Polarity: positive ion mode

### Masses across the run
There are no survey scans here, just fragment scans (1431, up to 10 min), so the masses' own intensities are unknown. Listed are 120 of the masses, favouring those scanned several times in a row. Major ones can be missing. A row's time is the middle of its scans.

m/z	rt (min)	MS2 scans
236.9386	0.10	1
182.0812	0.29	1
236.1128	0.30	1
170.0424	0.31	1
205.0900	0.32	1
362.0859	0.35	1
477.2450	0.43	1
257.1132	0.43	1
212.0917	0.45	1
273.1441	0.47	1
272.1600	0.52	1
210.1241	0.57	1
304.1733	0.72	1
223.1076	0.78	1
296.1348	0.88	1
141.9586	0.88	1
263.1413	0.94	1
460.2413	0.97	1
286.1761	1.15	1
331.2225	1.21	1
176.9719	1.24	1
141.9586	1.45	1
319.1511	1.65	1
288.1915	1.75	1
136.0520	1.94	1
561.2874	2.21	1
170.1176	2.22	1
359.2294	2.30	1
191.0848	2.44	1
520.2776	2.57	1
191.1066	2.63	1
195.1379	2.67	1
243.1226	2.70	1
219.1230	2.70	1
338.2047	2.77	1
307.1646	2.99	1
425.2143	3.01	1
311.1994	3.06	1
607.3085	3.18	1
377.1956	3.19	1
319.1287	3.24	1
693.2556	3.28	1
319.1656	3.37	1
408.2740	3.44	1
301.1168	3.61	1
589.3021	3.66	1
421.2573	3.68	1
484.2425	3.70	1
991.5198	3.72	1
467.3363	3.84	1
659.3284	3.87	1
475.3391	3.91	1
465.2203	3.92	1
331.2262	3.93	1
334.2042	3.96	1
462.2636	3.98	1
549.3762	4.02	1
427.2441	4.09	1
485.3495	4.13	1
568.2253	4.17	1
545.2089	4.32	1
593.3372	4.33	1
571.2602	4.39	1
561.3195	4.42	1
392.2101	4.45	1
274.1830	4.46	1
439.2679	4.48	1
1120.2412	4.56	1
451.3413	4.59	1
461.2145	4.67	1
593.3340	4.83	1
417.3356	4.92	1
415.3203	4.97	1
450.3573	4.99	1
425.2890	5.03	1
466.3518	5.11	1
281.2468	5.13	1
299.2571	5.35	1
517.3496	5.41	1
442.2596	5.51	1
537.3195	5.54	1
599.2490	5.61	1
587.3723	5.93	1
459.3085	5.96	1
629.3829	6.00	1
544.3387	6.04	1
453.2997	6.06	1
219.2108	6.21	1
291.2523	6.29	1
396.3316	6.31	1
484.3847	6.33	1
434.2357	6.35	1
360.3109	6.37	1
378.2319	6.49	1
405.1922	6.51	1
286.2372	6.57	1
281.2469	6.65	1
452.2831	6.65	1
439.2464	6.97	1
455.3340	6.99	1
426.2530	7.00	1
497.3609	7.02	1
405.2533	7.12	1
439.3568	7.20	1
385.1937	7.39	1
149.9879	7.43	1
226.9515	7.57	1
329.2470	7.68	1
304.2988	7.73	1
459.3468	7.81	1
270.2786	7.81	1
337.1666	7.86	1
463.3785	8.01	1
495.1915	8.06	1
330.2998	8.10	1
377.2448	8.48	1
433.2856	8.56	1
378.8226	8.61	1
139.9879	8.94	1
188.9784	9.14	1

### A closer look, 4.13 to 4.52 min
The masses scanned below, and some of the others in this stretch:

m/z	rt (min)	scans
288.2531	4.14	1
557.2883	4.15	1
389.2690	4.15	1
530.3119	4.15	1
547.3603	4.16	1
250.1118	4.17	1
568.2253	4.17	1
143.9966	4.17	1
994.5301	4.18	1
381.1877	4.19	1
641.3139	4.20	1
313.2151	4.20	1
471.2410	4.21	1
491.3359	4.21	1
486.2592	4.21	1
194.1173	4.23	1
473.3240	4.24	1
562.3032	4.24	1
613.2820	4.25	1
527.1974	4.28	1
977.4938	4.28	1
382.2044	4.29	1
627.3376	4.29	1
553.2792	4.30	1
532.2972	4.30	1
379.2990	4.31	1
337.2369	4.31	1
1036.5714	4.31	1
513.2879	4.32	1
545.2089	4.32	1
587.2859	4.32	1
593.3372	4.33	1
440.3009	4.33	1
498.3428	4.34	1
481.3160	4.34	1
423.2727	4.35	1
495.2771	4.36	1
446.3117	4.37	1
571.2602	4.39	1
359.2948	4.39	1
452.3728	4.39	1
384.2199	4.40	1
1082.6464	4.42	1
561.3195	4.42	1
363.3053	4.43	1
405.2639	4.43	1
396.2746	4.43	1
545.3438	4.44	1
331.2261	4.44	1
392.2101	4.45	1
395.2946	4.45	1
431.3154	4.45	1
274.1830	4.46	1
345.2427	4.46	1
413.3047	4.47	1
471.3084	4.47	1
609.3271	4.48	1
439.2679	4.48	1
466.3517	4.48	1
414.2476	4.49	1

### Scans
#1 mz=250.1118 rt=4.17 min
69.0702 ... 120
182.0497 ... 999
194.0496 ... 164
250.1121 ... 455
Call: Tentatively N-(3-methylbut-2-enyl)-2-methylsulfanyl-7H-purin-6-amine, CSc1nc(NCC=C(C)C)c2[nH]cnc2n1 (C11H15N5S, [M+H]+).
Annotated peaks:
  250.1121 precursor
  194.0496 C7H8N5S+ loss of C4H8
  182.0497 C6H8N5S+ loss of C5H8
  69.0702 C5H9+
Structure candidates for C11H15N5S [M+H]+, most likely first:
  N-(3-methylbut-2-enyl)-2-methylsulfanyl-7H-purin-6-amine, CSc1nc(NCC=C(C)C)c2[nH]cnc2n1 0.62
  none of these 0.38

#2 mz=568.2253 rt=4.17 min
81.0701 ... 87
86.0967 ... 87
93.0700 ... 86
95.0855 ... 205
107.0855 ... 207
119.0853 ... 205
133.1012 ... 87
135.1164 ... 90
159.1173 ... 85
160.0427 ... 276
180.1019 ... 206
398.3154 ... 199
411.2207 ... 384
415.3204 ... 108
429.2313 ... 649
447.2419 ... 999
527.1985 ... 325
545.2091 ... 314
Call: By mass alone: 159.1173 C12H15+, 135.1164 C10H15+, 133.1012 C10H13+, 119.0853 C9H11+, 107.0855 C8H11+, 95.0855 C7H11+, 93.0700 C7H9+, 86.0967 C5H12N+, 81.0701 C6H9+. No formula scored well. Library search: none.

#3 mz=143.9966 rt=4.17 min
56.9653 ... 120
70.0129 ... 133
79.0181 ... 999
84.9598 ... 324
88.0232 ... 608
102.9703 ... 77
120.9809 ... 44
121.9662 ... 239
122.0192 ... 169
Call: Likely inorganic or metal-containing ion. This scan alone may not settle the call.

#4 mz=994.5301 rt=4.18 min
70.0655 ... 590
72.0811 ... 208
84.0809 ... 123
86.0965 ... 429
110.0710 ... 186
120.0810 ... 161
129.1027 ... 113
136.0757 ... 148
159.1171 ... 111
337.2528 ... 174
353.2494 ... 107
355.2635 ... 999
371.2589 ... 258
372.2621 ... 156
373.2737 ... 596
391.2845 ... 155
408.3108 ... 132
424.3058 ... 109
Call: By mass alone: 159.1171 C12H15+, 136.0757 C8H10NO+, 129.1027 C6H13N2O+, 120.0810 C8H10N+, 110.0710 C5H8N3+, 86.0965 C5H12N+, 84.0809 C5H10N+, 72.0811 C4H10N+, 70.0655 C4H8N+. Often a marker: 120.0810 (phenylalanine immonium), 110.0710 (histidine immonium), 86.0965 (leucine or isoleucine immonium); isomers are possible. No formula scored well. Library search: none.

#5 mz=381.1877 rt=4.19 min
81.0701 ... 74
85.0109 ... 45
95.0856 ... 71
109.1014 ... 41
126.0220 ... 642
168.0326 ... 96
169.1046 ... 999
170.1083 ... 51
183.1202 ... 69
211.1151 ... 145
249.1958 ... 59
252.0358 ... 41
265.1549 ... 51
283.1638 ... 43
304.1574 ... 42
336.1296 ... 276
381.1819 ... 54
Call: Losses from the precursor: C2H7N to 336.1296. By mass alone: 95.0856 C7H11+, 81.0701 C6H9+. Candidate ion formulas, none certain: C16H33N2O4S2+, score 0.22. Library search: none.

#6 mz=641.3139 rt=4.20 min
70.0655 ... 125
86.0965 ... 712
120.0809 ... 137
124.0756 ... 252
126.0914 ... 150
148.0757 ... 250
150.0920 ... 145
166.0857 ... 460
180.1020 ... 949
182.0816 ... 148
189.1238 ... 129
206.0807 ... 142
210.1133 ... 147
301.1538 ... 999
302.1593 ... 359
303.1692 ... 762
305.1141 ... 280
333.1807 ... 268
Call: By mass alone: 150.0920 C9H12NO+, 120.0809 C8H10N+, 86.0965 C5H12N+, 70.0655 C4H8N+. Often a marker: 86.0965 (leucine or isoleucine immonium); isomers are possible. No formula scored well. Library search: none.

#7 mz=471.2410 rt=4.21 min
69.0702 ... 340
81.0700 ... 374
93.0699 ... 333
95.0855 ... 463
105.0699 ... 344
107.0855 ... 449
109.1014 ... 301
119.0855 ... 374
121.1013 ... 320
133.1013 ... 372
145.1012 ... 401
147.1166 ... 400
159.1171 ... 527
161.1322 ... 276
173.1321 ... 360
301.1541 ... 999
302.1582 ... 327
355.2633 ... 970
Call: Tentative composition C24H39O7S+. Class: Steroids and steroid derivatives.
Annotated peaks:
  173.1321 C13H17+
  161.1322 C12H17+
  159.1171 C12H15+
  147.1166 C11H15+
  145.1012 C11H13+
  133.1013 C10H13+
  121.1013 C9H13+
  119.0855 C9H11+
  109.1014 C8H13+
  107.0855 C8H11+
  105.0699 C8H9+
  95.0855 C7H11+
  93.0699 C7H9+
  81.0700 C6H9+
  69.0702 C5H9+

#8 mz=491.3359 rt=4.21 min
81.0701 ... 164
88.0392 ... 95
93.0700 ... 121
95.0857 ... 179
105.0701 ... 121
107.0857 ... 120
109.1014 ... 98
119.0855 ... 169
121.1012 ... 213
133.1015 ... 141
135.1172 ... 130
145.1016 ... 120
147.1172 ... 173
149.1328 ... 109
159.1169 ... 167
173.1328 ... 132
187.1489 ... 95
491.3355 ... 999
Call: By mass alone: 173.1328 C13H17+, 159.1169 C12H15+, 149.1328 C11H17+, 147.1172 C11H15+, 145.1016 C11H13+, 135.1172 C10H15+, 133.1015 C10H13+, 121.1012 C9H13+, 119.0855 C9H11+, 109.1014 C8H13+, 107.0857 C8H11+, 105.0701 C8H9+, 95.0857 C7H11+, 93.0700 C7H9+, 88.0392 C3H6NO2+, 81.0701 C6H9+. No formula scored well. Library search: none.

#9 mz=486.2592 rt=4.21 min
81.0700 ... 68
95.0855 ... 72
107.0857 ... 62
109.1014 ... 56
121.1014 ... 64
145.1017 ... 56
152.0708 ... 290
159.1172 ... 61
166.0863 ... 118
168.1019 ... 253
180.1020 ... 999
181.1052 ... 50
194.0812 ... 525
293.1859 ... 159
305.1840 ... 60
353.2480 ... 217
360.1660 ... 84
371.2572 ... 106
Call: C26H36N3O6+; most likely C26H35N3O6 as [M+H]+. No structure assigned.
Annotated peaks:
  371.2572 C24H35O3+
  353.2480 C24H33O2+
  293.1859 C16H25N2O3+
  194.0812 C10H12NO3+
  180.1020 C10H14NO2+
  168.1019 C9H14NO2+
  166.0863 C9H12NO2+
  159.1172 C12H15+
  152.0708 C8H10NO2+
  145.1017 C11H13+
  121.1014 C9H13+
  109.1014 C8H13+
  107.0857 C8H11+
  95.0855 C7H11+
  81.0700 C6H9+
Structure candidates for C26H35N3O6 [M+H]+, most likely first:
  CCC1C(=O)NC(Cc2[nH]c(Cc3[nH]c(C=O)c(C)c3CCC(=O)O)c(CCC(=O)O)c2C)C1C (in silico) 0.12
  none of these 0.88

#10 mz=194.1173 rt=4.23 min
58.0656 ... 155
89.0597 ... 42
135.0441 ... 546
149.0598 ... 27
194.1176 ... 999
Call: Tentatively (4-carboxyphenyl)methyl-trimethylazanium, C[N+](C)(C)Cc1ccc(C(=O)O)cc1 (C11H16NO2, [M]+).
Annotated peaks:
  194.1176 precursor
  149.0598 C9H9O2+ loss of C2H7N
  135.0441 C8H7O2+ loss of C3H9N
  58.0656 C3H8N+
Structure candidates for C11H16NO2 [M]+, most likely first:
  (4-carboxyphenyl)methyl-trimethylazanium, C[N+](C)(C)Cc1ccc(C(=O)O)cc1 0.56
  (3-carboxyphenyl)methyl-trimethylazanium, C[N+](C)(C)Cc1cccc(C(=O)O)c1 0.06
  none of these 0.38

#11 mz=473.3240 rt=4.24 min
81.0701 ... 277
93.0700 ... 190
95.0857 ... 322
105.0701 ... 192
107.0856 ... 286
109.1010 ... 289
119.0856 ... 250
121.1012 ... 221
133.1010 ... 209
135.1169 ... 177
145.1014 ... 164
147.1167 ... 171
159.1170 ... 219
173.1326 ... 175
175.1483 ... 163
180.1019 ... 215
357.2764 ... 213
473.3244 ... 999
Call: C27H46NaO5+; most likely C27H46O5 as [M+Na]+. No structure assigned. This scan alone may not settle the call.
Annotated peaks:
  473.3244 precursor
  357.2764 C22H38NaO2+
  175.1483 C13H19+
  173.1326 C13H17+
  159.1170 C12H15+
  147.1167 C11H15+
  145.1014 C11H13+
  135.1169 C10H15+
  133.1010 C10H13+
  121.1012 C9H13+
  119.0856 C9H11+
  109.1010 C8H13+
  107.0856 C8H11+
  105.0701 C8H9+
  95.0857 C7H11+
  93.0700 C7H9+
  81.0701 C6H9+

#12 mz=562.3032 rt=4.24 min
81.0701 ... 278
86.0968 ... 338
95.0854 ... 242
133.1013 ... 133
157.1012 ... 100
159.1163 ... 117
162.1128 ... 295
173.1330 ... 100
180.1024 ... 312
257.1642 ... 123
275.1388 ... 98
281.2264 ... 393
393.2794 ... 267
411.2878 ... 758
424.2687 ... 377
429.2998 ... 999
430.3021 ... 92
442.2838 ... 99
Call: Tentative composition C27H48NO9S+. This scan alone may not settle the call.
Annotated peaks:
  442.2838 C20H44NO7S+
  424.2687 C23H38NO6+
  281.2264 C21H29+
  180.1024 C10H14NO2+
  173.1330 C13H17+
  162.1128 C7H16NO3+
  159.1163 C12H15+
  157.1012 C12H13+
  133.1013 C10H13+
  95.0854 C7H11+
  81.0701 C6H9+

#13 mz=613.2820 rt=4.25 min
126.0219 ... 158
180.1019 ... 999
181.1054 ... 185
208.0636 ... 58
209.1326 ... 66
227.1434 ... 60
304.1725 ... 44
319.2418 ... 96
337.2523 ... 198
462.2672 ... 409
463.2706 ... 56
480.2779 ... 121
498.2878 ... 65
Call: Tentatively 3-Sulfocholyltaurine, CC(CCC(=O)NCCS(=O)(=O)O)C1CCC2C3C(O)CC4CC(OS(=O)(=O)O)CCC4(C)C3CC(O)C12C or a related isomer (C26H45NO10S2, [M+NH4]+). Class: Steroids and steroid derivatives.
Annotated peaks:
  480.2779 C22H42NO10+
  304.1725 C18H26NOS+
  227.1434 C16H19O+
  208.0636 C7H14NO4S+
  180.1019 C10H14NO2+
  126.0219 C2H8NO3S+
Structure candidates for C26H45NO10S2 [M+NH4]+, most likely first:
  3-Sulfocholyltaurine, CC(CCC(=O)NCCS(=O)(=O)O)C1CCC2C3C(O)CC4CC(OS(=O)(=O)O)CCC4(C)C3CC(O)C12C 0.13
  CC(CCC(=O)NCCS(=O)(=O)O)C1CCC2C3C(OS(=O)(=O)O)CC4CC(O)CCC4(C)C3CC(O)C12C 0.06
  CC(CCC(=O)NCCS(=O)(=O)O)C1CCC2C3C(OS(=O)(=O)O)C(O)C4CC(O)CCC4(C)C3CCC12C 0.04
  none of these 0.77

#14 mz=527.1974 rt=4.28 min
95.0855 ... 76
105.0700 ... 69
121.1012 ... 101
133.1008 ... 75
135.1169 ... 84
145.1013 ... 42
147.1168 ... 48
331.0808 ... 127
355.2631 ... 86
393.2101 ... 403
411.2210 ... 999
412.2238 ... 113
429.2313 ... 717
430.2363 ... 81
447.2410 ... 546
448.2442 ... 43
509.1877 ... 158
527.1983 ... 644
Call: Losses from the precursor: H2O to 509.1877, SO3 to 447.2410. By mass alone: 135.1169 C10H15+, 133.1008 C10H13+, 121.1012 C9H13+, 105.0700 C8H9+, 95.0855 C7H11+. No formula scored well. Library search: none.

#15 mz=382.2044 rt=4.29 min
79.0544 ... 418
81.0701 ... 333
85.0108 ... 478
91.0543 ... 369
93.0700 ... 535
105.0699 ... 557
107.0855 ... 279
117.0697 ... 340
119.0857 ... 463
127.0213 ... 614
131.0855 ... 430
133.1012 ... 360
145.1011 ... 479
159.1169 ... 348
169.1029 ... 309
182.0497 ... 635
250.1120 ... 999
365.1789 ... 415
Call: Tentative composition C20H32NO4S+.
Annotated peaks:
  365.1789 C20H29O4S+ loss of NH3
  250.1120 C10H20NO4S+
  159.1169 C12H15+
  145.1011 C11H13+
  133.1012 C10H13+
  131.0855 C10H11+
  127.0213 C6H7OS+
  119.0857 C9H11+
  117.0697 C9H9+
  107.0855 C8H11+
  105.0699 C8H9+
  93.0700 C7H9+
  91.0543 C7H7+
  85.0108 C4H5S+
  81.0701 C6H9+
  79.0544 C6H7+

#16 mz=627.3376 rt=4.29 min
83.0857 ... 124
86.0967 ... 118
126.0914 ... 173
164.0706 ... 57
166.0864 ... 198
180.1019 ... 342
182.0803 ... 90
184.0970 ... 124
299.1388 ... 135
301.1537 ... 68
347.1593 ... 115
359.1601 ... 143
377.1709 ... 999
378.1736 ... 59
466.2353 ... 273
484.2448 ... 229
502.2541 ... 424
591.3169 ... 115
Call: Tentative composition C33H47N4O8+.
Annotated peaks:
  591.3169 C33H43N4O6+ loss of 2 H2O
  502.2541 C26H36N3O7+
  484.2448 C26H34N3O6+
  377.1709 C19H25N2O6+
  359.1601 C19H23N2O5+
  347.1593 C18H23N2O5+
  301.1537 C17H21N2O3+
  299.1388 C17H19N2O3+
  184.0970 C9H14NO3+
  180.1019 C10H14NO2+
  166.0864 C9H12NO2+
  164.0706 C9H10NO2+
  126.0914 C7H12NO+
  86.0967 C5H12N+
  83.0857 C6H11+

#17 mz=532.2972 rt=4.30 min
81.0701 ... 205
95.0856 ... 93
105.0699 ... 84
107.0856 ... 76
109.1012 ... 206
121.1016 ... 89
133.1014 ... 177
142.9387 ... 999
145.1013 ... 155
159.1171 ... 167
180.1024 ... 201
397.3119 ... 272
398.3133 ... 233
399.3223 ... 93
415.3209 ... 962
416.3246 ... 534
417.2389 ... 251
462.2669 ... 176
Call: Tentative composition C23H42N5O9+. This spectrum alone may not be enough to confirm it.
Annotated peaks:
  462.2669 C20H38N4O8+•
  417.2389 C21H31N5O4+•
  416.3246 C20H42N5O4+
  398.3133 C20H40N5O3+
  180.1024 C10H14NO2+
  159.1171 C12H15+
  145.1013 C11H13+
  133.1014 C10H13+
  121.1016 C9H13+
  109.1012 C8H13+
  107.0856 C8H11+
  105.0699 C8H9+
  95.0856 C7H11+
  81.0701 C6H9+

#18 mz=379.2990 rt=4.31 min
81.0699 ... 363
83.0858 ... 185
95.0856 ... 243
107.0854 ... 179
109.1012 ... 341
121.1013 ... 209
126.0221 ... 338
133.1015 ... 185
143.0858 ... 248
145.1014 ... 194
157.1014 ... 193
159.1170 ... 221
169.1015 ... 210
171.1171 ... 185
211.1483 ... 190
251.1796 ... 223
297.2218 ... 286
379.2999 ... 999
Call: Tentative composition C27H39O+.
Annotated peaks:
  379.2999 precursor
  297.2218 C21H29O+ loss of C6H10
  251.1796 C19H23+
  211.1483 C16H19+
  171.1171 C13H15+
  169.1015 C13H13+
  159.1170 C12H15+
  157.1014 C12H13+
  145.1014 C11H13+
  143.0858 C11H11+
  133.1015 C10H13+
  121.1013 C9H13+
  109.1012 C8H13+
  107.0854 C8H11+
  95.0856 C7H11+
  83.0858 C6H11+
  81.0699 C6H9+
Structure candidates for C27H42O3 [M+H-2H2O]+, most likely first:
  CC(C=CCC(C)(C)O)C1CCC2C3=CC=C4CC(O)CC(O)C4(C)C3CCC21C 0.23
  C=C1C(=CC=C2CCCC3(C)C2CCC3C(C)CCC(O)C2CC2)CC(O)CC1O 0.04
  none of these 0.73

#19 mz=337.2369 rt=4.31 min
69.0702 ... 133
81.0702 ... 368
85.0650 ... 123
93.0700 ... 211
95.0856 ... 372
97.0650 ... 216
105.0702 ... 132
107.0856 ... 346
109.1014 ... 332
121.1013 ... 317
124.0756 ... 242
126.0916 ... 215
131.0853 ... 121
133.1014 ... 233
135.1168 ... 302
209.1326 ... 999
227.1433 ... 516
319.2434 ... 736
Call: The ion is C20H33O4+.
Annotated peaks:
  135.1168 C10H15+
  133.1014 C10H13+
  131.0853 C10H11+
  121.1013 C9H13+
  109.1014 C8H13+
  107.0856 C8H11+
  105.0702 C8H9+
  97.0650 C6H9O+
  95.0856 C7H11+
  93.0700 C7H9+
  85.0650 C5H9O+
  81.0702 C6H9+
  69.0702 C5H9+

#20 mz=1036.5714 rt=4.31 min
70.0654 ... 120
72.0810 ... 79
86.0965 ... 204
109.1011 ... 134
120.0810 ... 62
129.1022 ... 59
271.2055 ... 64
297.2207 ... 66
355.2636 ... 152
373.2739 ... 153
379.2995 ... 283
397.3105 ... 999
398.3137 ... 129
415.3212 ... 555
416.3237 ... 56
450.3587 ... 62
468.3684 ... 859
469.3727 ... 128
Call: By mass alone: 120.0810 C8H10N+, 109.1011 C8H13+, 86.0965 C5H12N+, 72.0810 C4H10N+, 70.0654 C4H8N+. Often a marker: 86.0965 (leucine or isoleucine immonium); isomers are possible. No formula scored well. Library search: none.

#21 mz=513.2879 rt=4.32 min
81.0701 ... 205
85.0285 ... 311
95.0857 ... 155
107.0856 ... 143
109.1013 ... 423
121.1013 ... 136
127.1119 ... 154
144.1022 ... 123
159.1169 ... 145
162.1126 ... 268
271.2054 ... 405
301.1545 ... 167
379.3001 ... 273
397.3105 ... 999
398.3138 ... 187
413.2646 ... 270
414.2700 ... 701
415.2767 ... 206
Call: By mass alone: 162.1126 C7H16NO3+, 159.1169 C12H15+, 144.1022 C7H14NO2+, 127.1119 C8H15O+, 121.1013 C9H13+, 109.1013 C8H13+, 107.0856 C8H11+, 95.0857 C7H11+, 85.0285 C4H5O2+, 81.0701 C6H9+. No formula scored well. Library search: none.

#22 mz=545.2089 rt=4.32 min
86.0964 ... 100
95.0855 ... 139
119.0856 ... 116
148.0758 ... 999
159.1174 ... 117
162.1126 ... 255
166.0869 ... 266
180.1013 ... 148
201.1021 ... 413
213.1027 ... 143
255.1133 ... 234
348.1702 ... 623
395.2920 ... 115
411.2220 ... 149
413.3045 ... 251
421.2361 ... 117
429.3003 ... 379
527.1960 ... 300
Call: By mass alone: 166.0869 C9H12NO2+, 162.1126 C7H16NO3+, 159.1174 C12H15+, 119.0856 C9H11+, 95.0855 C7H11+, 86.0964 C5H12N+. Candidate ion formulas, none certain: C34H29N2O5+, score 0.28. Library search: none.

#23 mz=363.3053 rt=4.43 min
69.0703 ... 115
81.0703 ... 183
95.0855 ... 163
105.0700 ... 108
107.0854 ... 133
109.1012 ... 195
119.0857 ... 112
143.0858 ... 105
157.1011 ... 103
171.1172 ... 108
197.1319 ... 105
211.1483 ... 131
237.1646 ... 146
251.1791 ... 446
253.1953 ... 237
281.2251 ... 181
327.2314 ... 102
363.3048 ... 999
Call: C27H39+; most likely C27H42O2 as [M+H-2H2O]+. No structure assigned.
Annotated peaks:
  363.3048 precursor
  281.2251 C21H29+ loss of C6H10
  253.1953 C19H25+
  251.1791 C19H23+
  237.1646 C18H21+
  211.1483 C16H19+
  197.1319 C15H17+
  171.1172 C13H15+
  157.1011 C12H13+
  143.0858 C11H11+
  119.0857 C9H11+
  109.1012 C8H13+
  107.0854 C8H11+
  105.0700 C8H9+
  95.0855 C7H11+
  81.0703 C6H9+
  69.0703 C5H9+
Structure candidates for C27H42O2 [M+H-2H2O]+, most likely first:
  CC(C)=CC(O)CC(C)C1CC=C2C3=C(CCC21C)C1(C)CCC(O)CC1CC3 (in silico) 0.08
  CC(CC=CC(C)(C)O)C1CCC2C3=CC=C4CC(O)CCC4(C)C3CCC21C (in silico) 0.04
  none of these 0.88

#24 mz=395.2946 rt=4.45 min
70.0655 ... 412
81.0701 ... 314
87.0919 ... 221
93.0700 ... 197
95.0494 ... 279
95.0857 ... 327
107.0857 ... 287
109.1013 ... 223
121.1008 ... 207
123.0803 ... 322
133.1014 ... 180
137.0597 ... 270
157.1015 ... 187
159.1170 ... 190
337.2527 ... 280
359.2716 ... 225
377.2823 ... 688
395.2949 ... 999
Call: By mass alone: 159.1170 C12H15+, 157.1015 C12H13+, 133.1014 C10H13+, 121.1008 C9H13+, 109.1013 C8H13+, 107.0857 C8H11+, 95.0857 C7H11+, 95.0494 C6H7O+, 93.0700 C7H9+, 87.0919 C4H11N2+, 81.0701 C6H9+, 70.0655 C4H8N+. Often a marker: 70.0655 (proline immonium); isomers are possible. No formula scored well. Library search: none.

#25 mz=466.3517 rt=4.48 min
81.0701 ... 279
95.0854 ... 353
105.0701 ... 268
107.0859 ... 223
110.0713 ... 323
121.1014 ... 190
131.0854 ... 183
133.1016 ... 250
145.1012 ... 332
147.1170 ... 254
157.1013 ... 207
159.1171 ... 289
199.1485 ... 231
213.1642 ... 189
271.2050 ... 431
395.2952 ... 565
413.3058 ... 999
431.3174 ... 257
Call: C27H48NO5+; most likely C27H44O5 as [M+NH4]+. No structure assigned. Class: Steroids and steroid derivatives.
Annotated peaks:
  431.3174 C27H43O4+ loss of H2O + NH3
  413.3058 C27H41O3+ loss of 2 H2O + NH3
  395.2952 C27H39O2+
  213.1642 C16H21+
  199.1485 C15H19+
  159.1171 C12H15+
  157.1013 C12H13+
  147.1170 C11H15+
  145.1012 C11H13+
  133.1016 C10H13+
  131.0854 C10H11+
  121.1014 C9H13+
  107.0859 C8H11+
  105.0701 C8H9+
  95.0854 C7H11+
  81.0701 C6H9+
Structure candidates for C27H44O5 [M+NH4]+, most likely first:
  CC(=CCCC(C)C1CCC2C3C(O)CC4CC(O)CCC4(C)C3CC(O)C12C)C(=O)O 0.07
  CC(CCC(O)C(C)C(=O)O)C1CCC2C3C(O)C=C4CC(O)CCC4(C)C3CCC12C 0.07
  none of these 0.86

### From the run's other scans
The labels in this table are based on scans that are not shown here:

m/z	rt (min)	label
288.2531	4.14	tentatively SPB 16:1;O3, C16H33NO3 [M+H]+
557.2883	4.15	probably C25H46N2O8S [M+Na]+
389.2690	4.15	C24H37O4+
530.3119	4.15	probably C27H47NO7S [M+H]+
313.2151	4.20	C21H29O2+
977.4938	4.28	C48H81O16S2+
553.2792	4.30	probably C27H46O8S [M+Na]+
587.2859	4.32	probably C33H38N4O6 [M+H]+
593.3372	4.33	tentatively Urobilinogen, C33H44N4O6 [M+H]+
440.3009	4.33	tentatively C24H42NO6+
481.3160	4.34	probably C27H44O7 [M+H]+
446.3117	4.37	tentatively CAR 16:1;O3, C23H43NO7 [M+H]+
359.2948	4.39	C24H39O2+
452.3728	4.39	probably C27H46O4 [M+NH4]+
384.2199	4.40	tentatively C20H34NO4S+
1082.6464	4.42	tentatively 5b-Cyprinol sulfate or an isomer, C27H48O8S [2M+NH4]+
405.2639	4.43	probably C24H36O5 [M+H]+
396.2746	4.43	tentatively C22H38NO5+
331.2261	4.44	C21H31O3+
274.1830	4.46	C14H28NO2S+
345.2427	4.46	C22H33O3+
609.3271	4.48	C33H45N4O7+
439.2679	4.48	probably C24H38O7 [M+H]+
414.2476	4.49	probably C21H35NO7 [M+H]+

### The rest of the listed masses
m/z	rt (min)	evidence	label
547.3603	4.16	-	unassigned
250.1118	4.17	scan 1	tentatively N-(3-methylbut-2-enyl)-2-methylsulfanyl-7H-purin-6-amine, C11H15N5S [M+H]+
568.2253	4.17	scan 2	unassigned
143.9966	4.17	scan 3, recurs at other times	probably an inorganic or metal-containing ion (perhaps background, or a peak's tail)
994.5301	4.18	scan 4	unassigned
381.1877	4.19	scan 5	unassigned
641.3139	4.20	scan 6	unassigned
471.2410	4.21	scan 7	tentatively C24H39O7S+
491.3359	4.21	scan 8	unassigned
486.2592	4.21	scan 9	probably C26H35N3O6 [M+H]+
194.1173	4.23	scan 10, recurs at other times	tentatively (4-carboxyphenyl)methyl-trimethylazanium, C11H16NO2 [M]+, usually a lab contaminant (perhaps background, or a peak's tail)
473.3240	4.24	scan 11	probably C27H46O5 [M+Na]+
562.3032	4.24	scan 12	tentatively C27H48NO9S+
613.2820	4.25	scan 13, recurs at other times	tentatively 3-Sulfocholyltaurine or an isomer, C26H45NO10S2 [M+NH4]+ (perhaps background, or a peak's tail)
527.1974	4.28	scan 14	unassigned
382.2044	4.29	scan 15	tentatively C20H32NO4S+
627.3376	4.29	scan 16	tentatively C33H47N4O8+
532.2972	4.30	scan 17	tentatively C23H42N5O9+
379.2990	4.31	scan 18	tentatively C27H39O+
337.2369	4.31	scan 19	C20H33O4+
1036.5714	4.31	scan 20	unassigned
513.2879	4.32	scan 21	unassigned
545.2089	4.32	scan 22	unassigned
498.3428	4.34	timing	probably [M+NH4]+ of the molecule that gives 481.3160 (C27H44O7)
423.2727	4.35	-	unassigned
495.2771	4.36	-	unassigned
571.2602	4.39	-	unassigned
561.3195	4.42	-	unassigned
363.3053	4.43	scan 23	probably C27H42O2 [M+H-2H2O]+
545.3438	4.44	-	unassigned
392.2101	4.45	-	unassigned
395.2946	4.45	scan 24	unassigned
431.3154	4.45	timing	probably [M+H-H2O]+ of the molecule that gives 466.3517 (C27H44O5)
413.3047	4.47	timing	probably [M+H-2H2O]+ of the molecule that gives 466.3517 (C27H44O5)
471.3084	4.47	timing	probably [M+Na]+ of the molecule that gives 466.3517 (C27H44O5)
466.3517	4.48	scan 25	probably C27H44O5 [M+NH4]+

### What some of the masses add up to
- At 4.34 min, 2 masses probably come from one molecule, C27H44O7: 481.3160 [M+H]+ and 498.3428 [M+NH4]+.
- At 4.48 min, 4 masses probably come from one molecule, C27H44O5: 466.3517 [M+NH4]+, 471.3084 [M+Na]+, 431.3154 [M+H-H2O]+ and 413.3047 [M+H-2H2O]+.